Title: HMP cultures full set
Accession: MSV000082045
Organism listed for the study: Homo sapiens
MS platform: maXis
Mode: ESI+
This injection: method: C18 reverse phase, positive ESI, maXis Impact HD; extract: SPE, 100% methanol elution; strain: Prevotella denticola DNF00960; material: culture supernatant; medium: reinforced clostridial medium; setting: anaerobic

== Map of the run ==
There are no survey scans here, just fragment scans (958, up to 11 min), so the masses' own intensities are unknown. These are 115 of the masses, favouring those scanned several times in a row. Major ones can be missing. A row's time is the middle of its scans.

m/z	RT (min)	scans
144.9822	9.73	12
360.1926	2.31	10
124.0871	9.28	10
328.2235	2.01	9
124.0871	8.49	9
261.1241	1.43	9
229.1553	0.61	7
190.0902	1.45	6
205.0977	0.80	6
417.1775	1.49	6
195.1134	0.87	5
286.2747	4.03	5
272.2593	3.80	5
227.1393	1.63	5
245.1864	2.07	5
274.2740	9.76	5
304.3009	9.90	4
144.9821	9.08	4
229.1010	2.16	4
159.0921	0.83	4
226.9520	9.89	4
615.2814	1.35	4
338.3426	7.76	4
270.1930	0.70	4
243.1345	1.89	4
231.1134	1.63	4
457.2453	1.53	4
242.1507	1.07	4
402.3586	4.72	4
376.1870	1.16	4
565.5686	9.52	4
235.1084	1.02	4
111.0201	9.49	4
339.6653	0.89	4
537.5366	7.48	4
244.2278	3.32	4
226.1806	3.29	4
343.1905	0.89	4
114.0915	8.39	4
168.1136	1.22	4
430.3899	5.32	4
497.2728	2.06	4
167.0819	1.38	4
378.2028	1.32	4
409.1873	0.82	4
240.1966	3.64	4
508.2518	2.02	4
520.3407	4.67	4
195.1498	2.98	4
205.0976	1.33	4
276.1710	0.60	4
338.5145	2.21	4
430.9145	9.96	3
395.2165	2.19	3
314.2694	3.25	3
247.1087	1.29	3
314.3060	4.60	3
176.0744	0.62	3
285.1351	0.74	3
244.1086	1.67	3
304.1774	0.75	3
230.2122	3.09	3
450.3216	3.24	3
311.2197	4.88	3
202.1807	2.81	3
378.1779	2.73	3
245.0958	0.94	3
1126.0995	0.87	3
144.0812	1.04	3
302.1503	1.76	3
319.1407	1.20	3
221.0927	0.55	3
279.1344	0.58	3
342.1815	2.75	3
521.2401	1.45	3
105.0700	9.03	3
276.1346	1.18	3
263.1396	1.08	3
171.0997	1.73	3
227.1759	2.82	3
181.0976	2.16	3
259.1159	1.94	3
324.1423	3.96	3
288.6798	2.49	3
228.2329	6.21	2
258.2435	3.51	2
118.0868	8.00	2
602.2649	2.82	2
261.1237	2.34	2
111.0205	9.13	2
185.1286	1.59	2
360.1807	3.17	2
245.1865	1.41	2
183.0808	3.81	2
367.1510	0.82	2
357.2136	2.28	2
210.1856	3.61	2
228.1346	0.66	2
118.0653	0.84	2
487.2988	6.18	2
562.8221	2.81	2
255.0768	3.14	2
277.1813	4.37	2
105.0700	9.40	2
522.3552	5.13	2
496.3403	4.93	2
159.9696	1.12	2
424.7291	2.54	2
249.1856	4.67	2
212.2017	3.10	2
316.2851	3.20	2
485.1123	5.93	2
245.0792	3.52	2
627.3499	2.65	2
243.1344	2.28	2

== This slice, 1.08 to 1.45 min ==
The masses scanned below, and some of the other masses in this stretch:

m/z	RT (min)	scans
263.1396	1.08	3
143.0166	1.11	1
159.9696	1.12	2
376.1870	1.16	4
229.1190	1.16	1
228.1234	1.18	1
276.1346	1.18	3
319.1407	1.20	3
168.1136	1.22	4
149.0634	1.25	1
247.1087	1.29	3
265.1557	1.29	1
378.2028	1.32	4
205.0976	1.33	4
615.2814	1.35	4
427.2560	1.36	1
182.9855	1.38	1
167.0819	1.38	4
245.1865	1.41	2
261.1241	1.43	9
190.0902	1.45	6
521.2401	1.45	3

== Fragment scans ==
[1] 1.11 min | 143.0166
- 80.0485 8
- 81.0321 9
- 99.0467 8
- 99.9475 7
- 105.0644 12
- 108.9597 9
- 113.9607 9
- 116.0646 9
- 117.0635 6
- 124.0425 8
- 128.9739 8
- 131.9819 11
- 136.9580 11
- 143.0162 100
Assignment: Tentative composition C6H7O2S+. A better scan would help confirm this.

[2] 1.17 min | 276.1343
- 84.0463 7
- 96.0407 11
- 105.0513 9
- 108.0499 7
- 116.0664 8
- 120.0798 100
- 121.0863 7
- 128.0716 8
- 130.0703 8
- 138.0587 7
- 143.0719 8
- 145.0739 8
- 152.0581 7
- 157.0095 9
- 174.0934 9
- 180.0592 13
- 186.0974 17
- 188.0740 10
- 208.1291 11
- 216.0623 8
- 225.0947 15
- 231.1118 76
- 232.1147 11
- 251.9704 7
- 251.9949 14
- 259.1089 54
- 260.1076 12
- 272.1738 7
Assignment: Likely formula C14H17N3O3 ([M+H]+, ion C14H18N3O3+).
Peak formulas, by exact mass: 259.1089 = C14H15N2O3+ | 231.1118 = C13H15N2O2+ | 143.0719 = C7H11O3+ | 128.0716 = C6H10NO2+ | 121.0863 = C5H13O3+ | 120.0798 = C8H10N+

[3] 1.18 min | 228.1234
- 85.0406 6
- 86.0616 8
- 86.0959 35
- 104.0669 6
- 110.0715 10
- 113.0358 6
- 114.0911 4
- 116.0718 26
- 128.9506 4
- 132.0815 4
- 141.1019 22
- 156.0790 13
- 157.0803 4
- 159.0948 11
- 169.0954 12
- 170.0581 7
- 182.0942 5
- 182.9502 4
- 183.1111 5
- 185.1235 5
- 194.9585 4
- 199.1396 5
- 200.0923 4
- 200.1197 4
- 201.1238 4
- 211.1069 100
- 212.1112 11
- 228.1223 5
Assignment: Tentative composition C11H18NO4+. A better scan would help confirm this. Much of the strong signal is not assigned to this ion.

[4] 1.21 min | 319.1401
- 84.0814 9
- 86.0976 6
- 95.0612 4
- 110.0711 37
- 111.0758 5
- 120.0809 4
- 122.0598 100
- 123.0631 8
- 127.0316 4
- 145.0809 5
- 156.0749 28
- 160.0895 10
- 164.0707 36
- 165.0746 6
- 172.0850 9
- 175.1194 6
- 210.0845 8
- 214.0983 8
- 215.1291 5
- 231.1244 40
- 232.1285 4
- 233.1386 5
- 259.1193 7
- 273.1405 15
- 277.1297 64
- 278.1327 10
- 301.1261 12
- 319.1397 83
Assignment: Likely formula C15H18N4O4 ([M+H]+, ion C15H19N4O4+). Class: Carboxylic acids and derivatives.
Chance of each structure for C15H18N4O4 [M+H]+: CC(=O)c1cccn1CCC(=O)NC(Cc1cnc[nH]1)C(=O)O (in silico) (17%) | other (83%)
Peak formulas, by exact mass: 319.1397 = precursor | 277.1297 = C13H17N4O3+ | 259.1193 = C13H15N4O2+ | 233.1386 = C12H17N4O+ | 231.1244 = C12H15N4O+ | 214.0983 = C12H12N3O+ | 164.0707 = C9H10NO2+ | 160.0895 = C11H12O+• | 122.0598 = C7H8NO+ | 120.0809 = C8H10N+ | 110.0711 = C5H8N3+ | 95.0612 = C5H7N2+ | 86.0976 = C5H12N+ | 84.0814 = C5H10N+

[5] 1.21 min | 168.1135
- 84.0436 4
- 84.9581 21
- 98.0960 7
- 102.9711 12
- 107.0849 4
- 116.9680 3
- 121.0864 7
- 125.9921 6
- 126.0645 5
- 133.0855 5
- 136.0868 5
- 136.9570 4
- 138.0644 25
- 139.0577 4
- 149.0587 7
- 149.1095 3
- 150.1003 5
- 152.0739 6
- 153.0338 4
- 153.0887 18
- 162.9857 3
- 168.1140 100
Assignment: Ion formula C8H14N3O+; adduct and structure open. A better scan would help confirm this.

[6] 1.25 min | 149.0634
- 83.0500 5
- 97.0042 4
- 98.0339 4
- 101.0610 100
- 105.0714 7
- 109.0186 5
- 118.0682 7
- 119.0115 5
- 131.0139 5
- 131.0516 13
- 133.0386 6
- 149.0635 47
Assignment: Likely formula C6H12O2S ([M+H]+, ion C6H13O2S+). A better scan would help confirm this.
Chance of each structure for C6H12O2S [M+H]+: CCOC(=O)CCSC (31%) | S-methyl 3-hydroxy-2-methylbutanethioate, CSC(=O)C(C)C(C)O (4%) | S-methyl 4-hydroxypentanethioate, CSC(=O)CCC(C)O (4%) | other (61%)
Peak formulas, by exact mass: 149.0635 = precursor | 131.0516 = C6H11OS+ | 101.0610 = C5H9O2+ | 83.0500 = C5H7O+

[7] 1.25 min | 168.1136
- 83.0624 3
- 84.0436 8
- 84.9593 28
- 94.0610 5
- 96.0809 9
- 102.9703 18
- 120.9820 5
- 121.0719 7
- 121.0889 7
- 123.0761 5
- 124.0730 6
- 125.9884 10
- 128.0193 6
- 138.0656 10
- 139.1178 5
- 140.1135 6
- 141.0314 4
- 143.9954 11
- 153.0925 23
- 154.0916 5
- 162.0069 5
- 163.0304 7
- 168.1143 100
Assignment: Ion formula C8H14N3O+; adduct and structure open. A better scan would help confirm this.

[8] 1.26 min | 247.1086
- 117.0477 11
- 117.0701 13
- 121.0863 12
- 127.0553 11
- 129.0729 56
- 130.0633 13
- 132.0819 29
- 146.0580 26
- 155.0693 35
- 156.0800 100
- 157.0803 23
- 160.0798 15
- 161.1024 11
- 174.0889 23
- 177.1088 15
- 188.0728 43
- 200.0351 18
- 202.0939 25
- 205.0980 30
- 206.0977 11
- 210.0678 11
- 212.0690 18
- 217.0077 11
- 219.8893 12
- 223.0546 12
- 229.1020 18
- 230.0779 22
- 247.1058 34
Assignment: Tentative composition C13H15N2O3+. Much of the strong signal is not assigned to this ion.

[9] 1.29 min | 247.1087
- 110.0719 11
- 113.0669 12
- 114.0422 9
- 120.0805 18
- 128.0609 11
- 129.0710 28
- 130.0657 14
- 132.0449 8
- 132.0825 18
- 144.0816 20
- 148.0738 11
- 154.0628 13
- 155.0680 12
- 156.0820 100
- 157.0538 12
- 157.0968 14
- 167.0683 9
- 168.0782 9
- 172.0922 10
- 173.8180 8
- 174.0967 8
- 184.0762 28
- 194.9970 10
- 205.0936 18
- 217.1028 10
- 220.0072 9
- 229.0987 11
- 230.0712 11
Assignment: Likely formula C13H14N2O3 ([M+H]+, ion C13H15N2O3+).
Peak formulas, by exact mass: 229.0987 = C13H13N2O2+ | 184.0762 = C12H10NO+ | 157.0538 = C10H7NO+• | 156.0820 = C11H10N+ | 154.0628 = C8H10O3+• | 144.0816 = C10H10N+ | 132.0449 = C8H6NO+ | 130.0657 = C9H8N+ | 129.0710 = C10H9+ | 120.0805 = C8H10N+

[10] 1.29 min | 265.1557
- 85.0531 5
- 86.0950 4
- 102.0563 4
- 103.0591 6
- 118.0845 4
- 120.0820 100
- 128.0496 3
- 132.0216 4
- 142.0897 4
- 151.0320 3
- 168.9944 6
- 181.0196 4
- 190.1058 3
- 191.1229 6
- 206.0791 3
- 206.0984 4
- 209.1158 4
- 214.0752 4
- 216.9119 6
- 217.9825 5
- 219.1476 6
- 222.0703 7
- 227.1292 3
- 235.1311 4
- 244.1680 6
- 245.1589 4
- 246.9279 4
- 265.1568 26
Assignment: Likely formula C14H20N2O3 ([M+H]+, ion C14H21N2O3+).
Peak formulas, by exact mass: 265.1568 = precursor | 120.0820 = C8H10N+

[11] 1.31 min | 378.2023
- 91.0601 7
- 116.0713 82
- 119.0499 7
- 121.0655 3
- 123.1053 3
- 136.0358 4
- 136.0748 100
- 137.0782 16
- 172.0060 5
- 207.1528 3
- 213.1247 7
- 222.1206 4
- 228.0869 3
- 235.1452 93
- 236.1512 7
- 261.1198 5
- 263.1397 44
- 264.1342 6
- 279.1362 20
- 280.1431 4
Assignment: [M+H]+ of C19H27N3O5; a weak lead is Tyr-Val-Pro, CC(C)C(NC(=O)C(N)Cc1ccc(O)cc1)C(=O)N1CCCC1C(=O)O or something close to it. Class: Carboxylic acids and derivatives.
Peak formulas, by exact mass: 279.1362 = C14H19N2O4+ | 264.1342 = C13H18N3O3+ | 263.1397 = C14H19N2O3+ | 235.1452 = C13H19N2O2+ | 213.1247 = C10H17N2O3+ | 136.0748 = C8H10NO+ | 119.0499 = C8H7O+ | 116.0713 = C5H10NO2+

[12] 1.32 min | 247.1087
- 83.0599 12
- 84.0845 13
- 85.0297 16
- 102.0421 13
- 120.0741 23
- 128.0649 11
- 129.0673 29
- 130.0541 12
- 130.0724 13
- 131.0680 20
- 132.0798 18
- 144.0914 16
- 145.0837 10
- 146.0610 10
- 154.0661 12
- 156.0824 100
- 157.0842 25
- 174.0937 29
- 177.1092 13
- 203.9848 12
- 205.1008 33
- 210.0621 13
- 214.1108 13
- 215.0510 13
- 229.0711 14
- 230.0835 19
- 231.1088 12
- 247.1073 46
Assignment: Tentative composition C13H15N2O3+.

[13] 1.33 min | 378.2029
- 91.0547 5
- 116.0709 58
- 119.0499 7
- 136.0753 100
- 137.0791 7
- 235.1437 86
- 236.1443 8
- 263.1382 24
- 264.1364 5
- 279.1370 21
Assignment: [M+H]+ of C19H27N3O5; a weak lead is Tyr-Val-Pro, CC(C)C(NC(=O)C(N)Cc1ccc(O)cc1)C(=O)N1CCCC1C(=O)O or something close to it. Class: Carboxylic acids and derivatives.
Peak formulas, by exact mass: 279.1370 = C17H17N3O+• | 263.1382 = C14H19N2O3+ | 235.1437 = C13H19N2O2+ | 136.0753 = C8H10NO+ | 119.0499 = C8H7O+ | 116.0709 = C5H10NO2+ | 91.0547 = C7H7+

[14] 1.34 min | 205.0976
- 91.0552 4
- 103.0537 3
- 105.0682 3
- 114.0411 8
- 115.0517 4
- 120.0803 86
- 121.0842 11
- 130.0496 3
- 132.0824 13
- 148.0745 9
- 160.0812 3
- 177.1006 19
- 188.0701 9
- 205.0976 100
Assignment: Likely formula C11H12N2O2 ([M+H]+, ion C11H13N2O2+). A better scan would help confirm this.
Chance of each structure for C11H12N2O2 [M+H]+: O=C1CNC(=O)C(Cc2ccccc2)N1 (38%) | 5-benzyl-1,3-diazinane-4,6-dione, O=C1NCNC(=O)C1Cc1ccccc1 (3%) | other (59%)
Peak formulas, by exact mass: 205.0976 = precursor | 188.0701 = C11H10NO2+ | 132.0824 = C9H10N+ | 120.0803 = C8H10N+ | 115.0517 = C4H7N2O2+ | 91.0552 = C7H7+

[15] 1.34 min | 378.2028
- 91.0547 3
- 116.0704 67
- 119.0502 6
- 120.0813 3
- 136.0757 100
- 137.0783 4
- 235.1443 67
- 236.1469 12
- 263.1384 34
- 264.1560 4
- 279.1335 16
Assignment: Likely formula C19H27N3O5 ([M+H]+, ion C19H28N3O5+). Class: Carboxylic acids and derivatives.
Chance of each structure for C19H27N3O5 [M+H]+: Val-Tyr-Pro, CC(C)C(N)C(=O)NC(Cc1ccc(O)cc1)C(=O)N1CCCC1C(=O)O (27%) | Tyr-Val-Pro, CC(C)C(NC(=O)C(N)Cc1ccc(O)cc1)C(=O)N1CCCC1C(=O)O (20%) | other (53%)
Peak formulas, by exact mass: 279.1335 = C14H19N2O4+ | 263.1384 = C14H19N2O3+ | 235.1443 = C13H19N2O2+ | 136.0757 = C8H10NO+ | 119.0502 = C8H7O+ | 116.0704 = C5H10NO2+

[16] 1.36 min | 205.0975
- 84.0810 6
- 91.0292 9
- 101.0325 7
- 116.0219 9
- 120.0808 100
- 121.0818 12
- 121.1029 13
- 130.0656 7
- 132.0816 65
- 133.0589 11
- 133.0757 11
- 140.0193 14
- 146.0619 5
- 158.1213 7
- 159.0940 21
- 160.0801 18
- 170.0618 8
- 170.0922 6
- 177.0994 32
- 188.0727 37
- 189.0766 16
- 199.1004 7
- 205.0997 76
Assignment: Mass differences fit NH3 to 188.0727. By mass alone: 132.0816 C9H10N+, 130.0656 C9H8N+, 120.0808 C8H10N+, 84.0810 C5H10N+. Often a marker: 120.0808 (phenylalanine immonium); isomers are possible. Formula: undetermined. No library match.

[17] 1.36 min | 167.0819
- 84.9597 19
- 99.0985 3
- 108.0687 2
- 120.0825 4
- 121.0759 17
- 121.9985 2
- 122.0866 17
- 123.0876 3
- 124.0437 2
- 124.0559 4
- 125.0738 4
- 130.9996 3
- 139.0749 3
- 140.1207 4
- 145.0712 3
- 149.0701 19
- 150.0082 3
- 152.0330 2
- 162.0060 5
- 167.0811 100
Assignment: Tentative composition C8H11N2O2+. A better scan would help confirm this.

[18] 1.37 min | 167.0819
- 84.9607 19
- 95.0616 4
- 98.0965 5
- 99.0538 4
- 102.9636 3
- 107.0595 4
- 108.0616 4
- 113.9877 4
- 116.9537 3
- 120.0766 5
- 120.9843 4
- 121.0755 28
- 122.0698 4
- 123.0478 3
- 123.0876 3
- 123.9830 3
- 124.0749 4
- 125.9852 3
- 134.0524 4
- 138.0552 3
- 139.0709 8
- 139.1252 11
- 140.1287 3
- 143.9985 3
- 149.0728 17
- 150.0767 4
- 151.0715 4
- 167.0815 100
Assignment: Likely formula C8H10N2O2 ([M+H]+, ion C8H11N2O2+).

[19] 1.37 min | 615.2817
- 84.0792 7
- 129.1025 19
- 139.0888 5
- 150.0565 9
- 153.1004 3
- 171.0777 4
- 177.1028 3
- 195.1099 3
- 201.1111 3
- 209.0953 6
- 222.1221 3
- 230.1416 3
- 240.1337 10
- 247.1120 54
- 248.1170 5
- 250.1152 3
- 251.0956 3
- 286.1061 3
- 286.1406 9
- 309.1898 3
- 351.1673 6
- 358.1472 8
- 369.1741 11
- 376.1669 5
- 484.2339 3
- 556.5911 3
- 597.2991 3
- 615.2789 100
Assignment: Likely formula C26H42N6O9S ([M+H]+, ion C26H43N6O9S+). Class: Polypeptides.
Chance of each structure for C26H42N6O9S [M+H]+: CSCCC(NC(=O)C1CCCN1C(=O)C(CCC(=O)O)NC(=O)C(CCCCN)NC(=O)C1CCC(=O)N1)C(=O)O (in silico) (23%) | other (77%)
Peak formulas, by exact mass: 615.2789 = precursor | 286.1406 = C12H20N3O5+ | 250.1152 = C7H16N5O5+ | 230.1416 = C12H16N5+ | 195.1099 = C5H15N4O4+ | 177.1028 = C10H13N2O+ | 171.0777 = C7H11N2O3+ | 150.0565 = C8H8NO2+ | 129.1025 = C6H13N2O+

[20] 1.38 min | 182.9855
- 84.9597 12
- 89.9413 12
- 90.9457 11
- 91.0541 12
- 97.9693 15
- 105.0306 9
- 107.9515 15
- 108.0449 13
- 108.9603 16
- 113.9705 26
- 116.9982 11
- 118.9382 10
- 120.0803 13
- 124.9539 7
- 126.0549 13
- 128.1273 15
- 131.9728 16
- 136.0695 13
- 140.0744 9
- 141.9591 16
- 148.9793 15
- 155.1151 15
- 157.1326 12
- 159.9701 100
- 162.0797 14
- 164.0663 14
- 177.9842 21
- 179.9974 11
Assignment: Reads as inorganic or metal-containing ion. A better scan would help confirm this.

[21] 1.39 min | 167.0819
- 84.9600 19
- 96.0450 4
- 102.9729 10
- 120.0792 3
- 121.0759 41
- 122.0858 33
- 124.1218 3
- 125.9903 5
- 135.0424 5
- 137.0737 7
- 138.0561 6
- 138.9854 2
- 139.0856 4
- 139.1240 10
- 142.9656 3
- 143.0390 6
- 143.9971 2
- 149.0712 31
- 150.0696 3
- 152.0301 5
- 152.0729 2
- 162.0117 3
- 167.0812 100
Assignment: Tentative composition C8H11N2O2+. A better scan would help confirm this.

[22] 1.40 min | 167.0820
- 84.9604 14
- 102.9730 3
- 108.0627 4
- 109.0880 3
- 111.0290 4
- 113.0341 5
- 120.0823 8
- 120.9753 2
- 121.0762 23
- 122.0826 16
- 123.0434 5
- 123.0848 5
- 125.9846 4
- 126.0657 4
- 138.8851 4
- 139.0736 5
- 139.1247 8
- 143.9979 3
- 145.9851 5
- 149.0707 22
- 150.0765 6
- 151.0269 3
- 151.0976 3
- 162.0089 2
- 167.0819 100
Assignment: Likely formula C8H10N2O2 ([M+H]+, ion C8H11N2O2+).

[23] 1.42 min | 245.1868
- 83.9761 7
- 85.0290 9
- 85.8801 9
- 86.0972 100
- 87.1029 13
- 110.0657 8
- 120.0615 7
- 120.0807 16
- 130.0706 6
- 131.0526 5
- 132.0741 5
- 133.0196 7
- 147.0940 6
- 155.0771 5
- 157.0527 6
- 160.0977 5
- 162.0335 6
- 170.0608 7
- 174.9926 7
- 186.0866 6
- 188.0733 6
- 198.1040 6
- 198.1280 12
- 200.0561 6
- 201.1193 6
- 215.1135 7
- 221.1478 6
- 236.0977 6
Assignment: Likely formula C12H24N2O3 ([M+H]+, ion C12H25N2O3+). Class: Carboxylic acids and derivatives.
Chance of each structure for C12H24N2O3 [M+H]+: Leucylleucine, CC(C)CC(N)C(=O)NC(CC(C)C)C(=O)O (10%) | H-Leu-Ile-OH, CCC(C)C(NC(=O)C(N)CC(C)C)C(=O)O (4%) | other (86%)
Peak formulas, by exact mass: 160.0977 = C7H14NO3+ | 120.0807 = C8H10N+ | 86.0972 = C5H12N+ | 85.0290 = C4H5O2+

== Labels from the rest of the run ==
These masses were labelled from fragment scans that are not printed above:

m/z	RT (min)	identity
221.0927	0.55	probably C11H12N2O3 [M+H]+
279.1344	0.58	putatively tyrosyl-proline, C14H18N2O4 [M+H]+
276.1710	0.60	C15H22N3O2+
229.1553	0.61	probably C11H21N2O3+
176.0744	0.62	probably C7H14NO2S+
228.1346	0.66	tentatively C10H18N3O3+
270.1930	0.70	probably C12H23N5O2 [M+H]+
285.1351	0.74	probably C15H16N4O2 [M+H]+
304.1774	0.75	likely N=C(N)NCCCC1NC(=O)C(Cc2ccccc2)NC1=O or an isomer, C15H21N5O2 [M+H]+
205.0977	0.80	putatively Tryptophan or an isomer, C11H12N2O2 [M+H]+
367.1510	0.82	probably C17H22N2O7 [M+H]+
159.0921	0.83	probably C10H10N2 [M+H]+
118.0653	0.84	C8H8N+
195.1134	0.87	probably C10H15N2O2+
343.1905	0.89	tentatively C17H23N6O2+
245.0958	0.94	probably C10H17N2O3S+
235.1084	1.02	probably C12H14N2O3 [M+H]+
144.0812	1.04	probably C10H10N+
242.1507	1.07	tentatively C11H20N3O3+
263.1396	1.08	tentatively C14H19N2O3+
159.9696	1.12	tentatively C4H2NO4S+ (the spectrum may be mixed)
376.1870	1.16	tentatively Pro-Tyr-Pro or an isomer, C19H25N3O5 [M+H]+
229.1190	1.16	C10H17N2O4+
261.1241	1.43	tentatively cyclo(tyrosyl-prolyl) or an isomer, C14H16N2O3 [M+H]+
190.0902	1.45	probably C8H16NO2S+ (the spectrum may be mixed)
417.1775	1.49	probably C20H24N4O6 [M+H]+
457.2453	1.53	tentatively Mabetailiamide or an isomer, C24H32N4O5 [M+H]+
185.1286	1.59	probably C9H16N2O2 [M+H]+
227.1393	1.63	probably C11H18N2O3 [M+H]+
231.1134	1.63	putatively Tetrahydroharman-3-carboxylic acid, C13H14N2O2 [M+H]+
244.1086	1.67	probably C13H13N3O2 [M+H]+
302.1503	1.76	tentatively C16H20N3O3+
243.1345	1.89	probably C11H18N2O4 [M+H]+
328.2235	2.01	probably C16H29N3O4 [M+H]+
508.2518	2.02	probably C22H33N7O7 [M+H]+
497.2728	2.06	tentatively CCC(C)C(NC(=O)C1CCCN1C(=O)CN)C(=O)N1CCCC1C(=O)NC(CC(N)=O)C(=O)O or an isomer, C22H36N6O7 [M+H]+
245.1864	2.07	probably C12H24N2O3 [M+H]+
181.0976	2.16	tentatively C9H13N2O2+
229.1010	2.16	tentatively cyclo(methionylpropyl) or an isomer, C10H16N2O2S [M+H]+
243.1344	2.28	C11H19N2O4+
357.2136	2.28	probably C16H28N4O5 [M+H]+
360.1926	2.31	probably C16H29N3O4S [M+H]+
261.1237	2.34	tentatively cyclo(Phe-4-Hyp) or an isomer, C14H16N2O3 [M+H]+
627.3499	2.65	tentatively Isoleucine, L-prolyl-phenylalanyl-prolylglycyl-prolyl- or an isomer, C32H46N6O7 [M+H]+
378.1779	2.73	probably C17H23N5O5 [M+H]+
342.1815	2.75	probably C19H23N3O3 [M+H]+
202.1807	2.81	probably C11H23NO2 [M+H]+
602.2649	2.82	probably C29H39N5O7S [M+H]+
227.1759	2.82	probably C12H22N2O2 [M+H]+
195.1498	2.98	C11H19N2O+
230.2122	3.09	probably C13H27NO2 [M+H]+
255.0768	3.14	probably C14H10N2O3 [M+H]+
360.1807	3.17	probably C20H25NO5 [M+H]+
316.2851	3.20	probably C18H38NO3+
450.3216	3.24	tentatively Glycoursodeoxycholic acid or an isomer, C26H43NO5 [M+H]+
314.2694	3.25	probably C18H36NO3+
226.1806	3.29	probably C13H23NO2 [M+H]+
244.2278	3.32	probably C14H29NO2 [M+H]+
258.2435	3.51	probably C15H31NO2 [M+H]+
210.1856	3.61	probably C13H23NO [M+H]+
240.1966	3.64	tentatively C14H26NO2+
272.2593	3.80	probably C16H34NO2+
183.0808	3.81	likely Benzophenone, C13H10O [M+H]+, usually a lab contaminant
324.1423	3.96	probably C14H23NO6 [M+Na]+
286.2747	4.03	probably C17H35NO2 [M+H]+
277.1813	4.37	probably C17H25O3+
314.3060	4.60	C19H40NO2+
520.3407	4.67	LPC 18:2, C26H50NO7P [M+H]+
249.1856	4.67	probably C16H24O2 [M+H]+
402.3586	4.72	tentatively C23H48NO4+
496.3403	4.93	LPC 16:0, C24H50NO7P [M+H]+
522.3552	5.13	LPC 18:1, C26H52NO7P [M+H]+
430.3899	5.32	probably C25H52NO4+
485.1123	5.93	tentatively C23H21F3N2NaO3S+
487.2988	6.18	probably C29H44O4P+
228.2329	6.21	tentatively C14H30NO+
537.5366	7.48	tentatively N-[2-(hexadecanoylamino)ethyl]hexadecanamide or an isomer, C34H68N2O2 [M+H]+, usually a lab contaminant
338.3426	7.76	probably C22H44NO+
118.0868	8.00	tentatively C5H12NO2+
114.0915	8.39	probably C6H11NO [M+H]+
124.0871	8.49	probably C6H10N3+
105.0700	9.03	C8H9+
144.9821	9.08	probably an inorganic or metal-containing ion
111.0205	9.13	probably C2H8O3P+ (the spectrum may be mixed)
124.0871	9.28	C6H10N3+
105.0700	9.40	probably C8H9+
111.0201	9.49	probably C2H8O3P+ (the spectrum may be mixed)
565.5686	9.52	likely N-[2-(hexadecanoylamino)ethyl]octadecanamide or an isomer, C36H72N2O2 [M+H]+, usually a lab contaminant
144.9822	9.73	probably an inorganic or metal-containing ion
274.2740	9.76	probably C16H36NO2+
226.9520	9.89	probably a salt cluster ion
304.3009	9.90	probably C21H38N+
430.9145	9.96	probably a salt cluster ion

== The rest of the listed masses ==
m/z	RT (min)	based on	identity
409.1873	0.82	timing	probably [2M+H]+ of the molecule that gives 205.0977 (putatively Tryptophan or an isomer)
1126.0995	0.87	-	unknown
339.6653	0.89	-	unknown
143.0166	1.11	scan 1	tentatively C6H7O2S+
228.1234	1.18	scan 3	tentatively C11H18NO4+ (the spectrum may be mixed)
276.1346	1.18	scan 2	probably C14H17N3O3 [M+H]+
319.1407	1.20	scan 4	probably C15H18N4O4 [M+H]+
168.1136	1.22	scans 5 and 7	probably C8H14N3O+
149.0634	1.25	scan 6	probably C6H12O2S [M+H]+
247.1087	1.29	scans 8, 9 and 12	probably C13H14N2O3 [M+H]+
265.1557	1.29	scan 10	probably C14H20N2O3 [M+H]+
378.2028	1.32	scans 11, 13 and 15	tentatively Tyr-Val-Pro or an isomer, C19H27N3O5 [M+H]+
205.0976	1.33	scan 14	probably C11H12N2O2 [M+H]+
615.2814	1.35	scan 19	probably C26H42N6O9S [M+H]+
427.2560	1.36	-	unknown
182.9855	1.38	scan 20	probably an inorganic or metal-containing ion
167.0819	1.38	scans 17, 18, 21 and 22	probably C8H10N2O2 [M+H]+
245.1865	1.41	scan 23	probably C12H24N2O3 [M+H]+
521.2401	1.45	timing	probably [2M+H]+ of the molecule that gives 261.1241 (tentatively cyclo(tyrosyl-prolyl) or an isomer)
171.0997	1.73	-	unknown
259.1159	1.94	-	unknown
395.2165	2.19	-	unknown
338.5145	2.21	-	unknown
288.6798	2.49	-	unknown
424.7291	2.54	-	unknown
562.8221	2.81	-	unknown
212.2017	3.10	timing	probably [M+H-H2O]+ of the molecule that gives 230.2122 (C13H27NO2)
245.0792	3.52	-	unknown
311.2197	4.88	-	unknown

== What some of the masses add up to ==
- At 0.80 min, 2 masses probably come from one molecule, putatively Tryptophan or an isomer (C11H12N2O2): 205.0977 [M+H]+ and 409.1873 [2M+H]+.
- At 1.43 min, 2 masses probably come from one molecule, tentatively cyclo(tyrosyl-prolyl) or an isomer (C14H16N2O3): 261.1241 [M+H]+ and 521.2401 [2M+H]+.
- At 3.09 min, 2 masses probably come from one molecule, C13H27NO2: 230.2122 [M+H]+ and 212.2017 [M+H-H2O]+.